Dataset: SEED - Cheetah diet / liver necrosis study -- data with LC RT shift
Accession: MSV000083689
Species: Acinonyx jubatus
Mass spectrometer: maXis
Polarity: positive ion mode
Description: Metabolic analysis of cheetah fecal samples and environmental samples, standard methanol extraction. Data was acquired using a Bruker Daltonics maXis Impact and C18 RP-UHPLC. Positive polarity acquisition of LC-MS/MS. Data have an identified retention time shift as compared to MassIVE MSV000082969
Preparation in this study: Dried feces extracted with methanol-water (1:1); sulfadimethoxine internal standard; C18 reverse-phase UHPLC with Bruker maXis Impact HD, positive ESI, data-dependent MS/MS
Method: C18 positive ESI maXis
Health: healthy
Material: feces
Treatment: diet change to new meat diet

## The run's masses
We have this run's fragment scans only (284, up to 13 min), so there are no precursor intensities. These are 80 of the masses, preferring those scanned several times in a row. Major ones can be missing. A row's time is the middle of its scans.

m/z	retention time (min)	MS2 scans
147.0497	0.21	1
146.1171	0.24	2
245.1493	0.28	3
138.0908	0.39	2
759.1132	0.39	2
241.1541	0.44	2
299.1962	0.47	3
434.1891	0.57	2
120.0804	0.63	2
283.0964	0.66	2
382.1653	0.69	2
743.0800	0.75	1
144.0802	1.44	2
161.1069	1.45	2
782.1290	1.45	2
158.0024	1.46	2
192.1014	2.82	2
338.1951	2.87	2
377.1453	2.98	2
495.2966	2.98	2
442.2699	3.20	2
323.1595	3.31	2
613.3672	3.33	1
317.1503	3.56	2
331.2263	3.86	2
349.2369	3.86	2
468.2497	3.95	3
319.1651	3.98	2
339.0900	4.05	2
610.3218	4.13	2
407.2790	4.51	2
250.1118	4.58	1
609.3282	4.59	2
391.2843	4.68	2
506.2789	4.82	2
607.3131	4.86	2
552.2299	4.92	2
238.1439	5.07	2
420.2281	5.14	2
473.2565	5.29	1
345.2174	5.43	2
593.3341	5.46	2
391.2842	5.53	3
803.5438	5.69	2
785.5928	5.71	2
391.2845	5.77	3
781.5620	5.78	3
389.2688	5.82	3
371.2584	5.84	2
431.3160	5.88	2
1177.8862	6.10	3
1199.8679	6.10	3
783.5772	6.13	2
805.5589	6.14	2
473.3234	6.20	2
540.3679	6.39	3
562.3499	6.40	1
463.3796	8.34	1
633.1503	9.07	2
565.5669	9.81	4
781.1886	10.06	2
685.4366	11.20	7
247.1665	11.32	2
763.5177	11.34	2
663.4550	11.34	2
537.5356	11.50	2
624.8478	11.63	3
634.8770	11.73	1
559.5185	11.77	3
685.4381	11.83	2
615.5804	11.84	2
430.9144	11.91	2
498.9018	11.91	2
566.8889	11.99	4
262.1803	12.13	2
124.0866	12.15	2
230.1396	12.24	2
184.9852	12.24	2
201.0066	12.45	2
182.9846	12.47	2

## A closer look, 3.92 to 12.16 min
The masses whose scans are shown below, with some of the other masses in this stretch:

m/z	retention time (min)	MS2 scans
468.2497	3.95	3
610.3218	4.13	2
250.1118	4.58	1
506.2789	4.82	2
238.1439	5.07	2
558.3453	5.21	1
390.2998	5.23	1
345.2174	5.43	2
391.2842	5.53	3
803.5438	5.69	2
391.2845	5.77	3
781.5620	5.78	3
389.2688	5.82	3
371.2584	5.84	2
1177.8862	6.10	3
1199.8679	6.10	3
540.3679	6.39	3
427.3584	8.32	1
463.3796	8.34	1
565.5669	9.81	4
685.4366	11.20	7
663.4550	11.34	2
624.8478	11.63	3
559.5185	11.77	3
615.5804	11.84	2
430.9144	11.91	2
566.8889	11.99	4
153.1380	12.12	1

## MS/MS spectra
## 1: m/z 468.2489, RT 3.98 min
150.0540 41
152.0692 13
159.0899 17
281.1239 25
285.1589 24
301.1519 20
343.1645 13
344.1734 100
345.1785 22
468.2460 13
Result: Ion formula C26H34N3O5+; adduct and structure open. May be an in-source fragment. Confidence 0.93.
Annotated peaks:
- 150.0540 C8H8NO2+
- 281.1239 C14H19NO5+•
- 285.1589 C17H21N2O2+ loss of C9H13NO3
- 343.1645 C19H23N2O4+ loss of C7H11NO
- 344.1734 C19H24N2O4+•
- 468.2460 C26H34N3O5+ precursor

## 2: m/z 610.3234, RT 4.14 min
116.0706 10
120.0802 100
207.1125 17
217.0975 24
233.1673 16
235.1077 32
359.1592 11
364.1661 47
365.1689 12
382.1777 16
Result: Ion C32H44N5O7+, likely [M+H]+ of C32H43N5O7; structure open. Confidence 0.98.
Possible structures for C32H43N5O7 [M+H]+ (probability):
- 0.14 CC(C)CC(NC(=O)C(Cc1ccccc1)NC(=O)C(CO)NC(=O)C(N)Cc1ccccc1)C(=O)N1CCCC1C(=O)O (in silico)
- 0.10 CCC(C)C(NC(=O)C(Cc1ccccc1)NC(=O)C(CO)NC(=O)C(N)Cc1ccccc1)C(=O)N1CCCC1C(=O)O (in silico)
- 0.76 not listed
Annotated peaks:
- 116.0706 C5H10NO2+
- 120.0802 C8H10N+
- 207.1125 C11H15N2O2+
- 217.0975 C12H13N2O2+
- 235.1077 C12H15N2O3+
- 359.1592 C19H23N2O5+
- 382.1777 C23H26O5+•

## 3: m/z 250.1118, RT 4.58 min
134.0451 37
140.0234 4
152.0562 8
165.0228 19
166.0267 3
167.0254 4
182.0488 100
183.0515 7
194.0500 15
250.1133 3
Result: Ion C11H16N5S+, likely [M+H]+ of C11H15N5S; structure open. Confidence 0.98.
Possible structures for C11H15N5S [M+H]+ (probability):
- 0.34 N-(3-methylbut-2-enyl)-2-methylsulfanyl-7H-purin-6-amine, CSc1nc(NCC=C(C)C)c2[nH]cnc2n1
- 0.66 not listed
Annotated peaks:
- 134.0451 C5H4N5+ loss of C6H12S
- 165.0228 C6H5N4S+ loss of C5H11N
- 182.0488 C6H8N5S+ loss of C5H8
- 194.0500 C7H8N5S+ loss of C4H8
- 250.1133 C11H16N5S+ precursor

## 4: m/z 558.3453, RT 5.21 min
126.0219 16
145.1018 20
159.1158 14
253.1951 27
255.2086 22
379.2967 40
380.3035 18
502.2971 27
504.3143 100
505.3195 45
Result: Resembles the [M+H]+ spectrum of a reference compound (CC(CCC(O)C(C)C(=O)NCCS(=O)(=O)O)C1CCC2C3C(O)CC4CC(O)CCC4(C)C3CC(O)C12C, m/z 574.3408); the precursor differs by -O. Formula C29H51NO7S, [M+H]+. The link is tentative.
Annotated peaks:
- 126.0219 C2H8NO3S+
- 145.1018 C11H13+
- 159.1158 C12H15+
- 253.1951 C19H25+
- 379.2967 C27H39O+
- 504.3143 C29H46NO4S+ loss of 3 H2O

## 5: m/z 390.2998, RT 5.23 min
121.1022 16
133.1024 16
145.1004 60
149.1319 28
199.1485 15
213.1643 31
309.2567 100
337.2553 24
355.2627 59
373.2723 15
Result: Ion formula C24H40NO3+; adduct and structure open. Confidence 0.98. Class: Steroids and steroid derivatives.
Possible structures (probability):
- 0.07 CC(CCC(=O)O)C1CCC2C3=CCC4CCCCC4(C)C3CC(=O)C21C as [M+NH4]+ (in silico)
- 0.03 CC(CCC(=O)O)C1CCC2C3CCC4CC(N)CCC4(C)C3CC(=O)C12C as [M+H]+ (in silico)
- 0.90 not listed
Annotated peaks:
- 145.1004 C11H13+
- 149.1319 C11H17+
- 199.1485 C15H19+ loss of C9H21NO3
- 213.1643 C16H21+ loss of C8H19NO3
- 309.2567 C23H33+
- 355.2627 C24H35O2+ loss of H2O + NH3
- 373.2723 C24H37O3+ loss of NH3

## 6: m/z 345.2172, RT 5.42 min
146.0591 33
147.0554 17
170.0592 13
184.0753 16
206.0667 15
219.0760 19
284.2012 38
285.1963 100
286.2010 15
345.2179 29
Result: Ion C20H29N2O3+, likely [M+H]+ of C20H28N2O3; structure open. Confidence 0.85.
Annotated peaks:
- 146.0591 C9H8NO+ loss of C11H21NO2
- 147.0554 C8H7N2O+ loss of C12H22O2
- 170.0592 C11H8NO+ loss of C9H21NO2
- 184.0753 C12H10NO+ loss of C8H19NO2
- 219.0760 C11H11N2O3+ loss of C9H18
- 284.2012 C19H26NO+ loss of CH3NO2
- 285.1963 C18H25N2O+ loss of C2H4O2
- 345.2179 C20H29N2O3+ precursor

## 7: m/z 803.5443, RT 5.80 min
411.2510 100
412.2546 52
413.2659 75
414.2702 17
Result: Ion formula C48H76NaO8+; adduct and structure open. Confidence 1.00. Class: Steroids and steroid derivatives.

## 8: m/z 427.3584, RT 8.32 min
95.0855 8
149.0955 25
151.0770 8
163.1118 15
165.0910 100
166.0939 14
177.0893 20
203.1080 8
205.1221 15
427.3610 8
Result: Ion formula C29H47O2+; adduct and structure open. Confidence 0.94.
Possible structures for C29H46O2 [M+H]+ (probability):
- 0.48 CC(C)=CCCC(C)=CCCC(C)CCCC1(C)CCc2c(C)c(O)c(C)c(C)c2O1
- 0.52 not listed
Annotated peaks:
- 95.0855 C7H11+
- 149.0955 C10H13O+
- 163.1118 C11H15O+
- 165.0910 C10H13O2+
- 205.1221 C13H17O2+
- 427.3610 C29H47O2+ precursor

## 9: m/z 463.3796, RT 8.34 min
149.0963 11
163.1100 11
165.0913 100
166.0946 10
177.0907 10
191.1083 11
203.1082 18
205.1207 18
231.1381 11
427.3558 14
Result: Ion C29H51O4+, likely [M+H]+ of C29H50O4; structure open. Confidence 0.97. Class: Prenol lipids.
Possible structures for C29H50O4 [M+H]+ (probability):
- 0.22 Cc1c(C)c2c(c(C)c1O)CCC(C)(CCCC(C)CCCC(C)(O)CCCC(C)(C)O)O2
- 0.05 Cc1c(C)c2c(c(C)c1O)CCC(C)(CCCC(C)CC(O)CC(C)CCCC(C)(C)O)O2
- 0.04 CC1=C(C)C(=O)C(CCC(C)(O)CCCC(C)CCCC(C)CCCC(C)CO)=C(C)C1=O
- 0.69 not listed
Annotated peaks:
- 149.0963 C10H13O+
- 165.0913 C10H13O2+
- 177.0907 C11H13O2+
- 205.1207 C13H17O2+
- 231.1381 C15H19O2+
- 427.3558 C29H47O2+ loss of 2 H2O

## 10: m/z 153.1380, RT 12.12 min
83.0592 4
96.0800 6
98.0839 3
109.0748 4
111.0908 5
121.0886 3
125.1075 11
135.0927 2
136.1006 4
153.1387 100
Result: Ion formula C9H17N2+; adduct and structure open. Confidence 0.97.
Annotated peaks:
- 83.0592 C4H7N2+ loss of C5H10
- 96.0800 C6H10N+ loss of C3H7N
- 109.0748 C6H9N2+ loss of C3H8
- 111.0908 C6H11N2+ loss of C3H6
- 121.0886 C8H11N+•
- 125.1075 C7H13N2+ loss of C2H4
- 153.1387 C9H17N2+ precursor

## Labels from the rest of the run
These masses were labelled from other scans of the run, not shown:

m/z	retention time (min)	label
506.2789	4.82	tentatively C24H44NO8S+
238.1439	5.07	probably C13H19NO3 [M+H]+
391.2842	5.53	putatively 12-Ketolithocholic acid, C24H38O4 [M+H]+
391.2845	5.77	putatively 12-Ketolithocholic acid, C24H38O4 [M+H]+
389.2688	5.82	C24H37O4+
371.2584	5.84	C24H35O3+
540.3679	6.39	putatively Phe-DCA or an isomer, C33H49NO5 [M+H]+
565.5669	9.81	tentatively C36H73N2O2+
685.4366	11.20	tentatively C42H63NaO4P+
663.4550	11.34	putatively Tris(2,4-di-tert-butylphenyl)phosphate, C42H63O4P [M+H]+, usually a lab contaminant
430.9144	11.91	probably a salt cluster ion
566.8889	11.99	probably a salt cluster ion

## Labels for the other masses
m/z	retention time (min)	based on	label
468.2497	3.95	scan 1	probably C26H34N3O5+
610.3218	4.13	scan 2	probably C32H43N5O7 [M+H]+
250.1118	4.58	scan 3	probably C11H15N5S [M+H]+
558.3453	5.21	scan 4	probably C29H51NO7S [M+H]+
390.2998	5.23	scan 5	C24H40NO3+
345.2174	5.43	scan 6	probably C20H28N2O3 [M+H]+
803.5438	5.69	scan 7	C48H76NaO8+
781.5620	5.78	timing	probably [2M+H]+ of the molecule that gives 391.2845 (putatively 12-Ketolithocholic acid)
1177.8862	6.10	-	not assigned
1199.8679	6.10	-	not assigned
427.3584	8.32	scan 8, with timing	probably [M+H-2H2O]+ of the molecule that gives 463.3796 (C29H50O4)
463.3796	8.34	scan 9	probably C29H50O4 [M+H]+
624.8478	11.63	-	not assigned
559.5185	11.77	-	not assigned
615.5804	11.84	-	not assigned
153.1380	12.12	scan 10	C9H17N2+

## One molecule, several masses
- At 5.77 min, 2 masses probably come from one molecule, putatively 12-Ketolithocholic acid (C24H38O4): 391.2845 [M+H]+ and 781.5620 [2M+H]+.
- At 8.34 min, 2 masses probably come from one molecule, C29H50O4: 463.3796 [M+H]+ and 427.3584 [M+H-2H2O]+.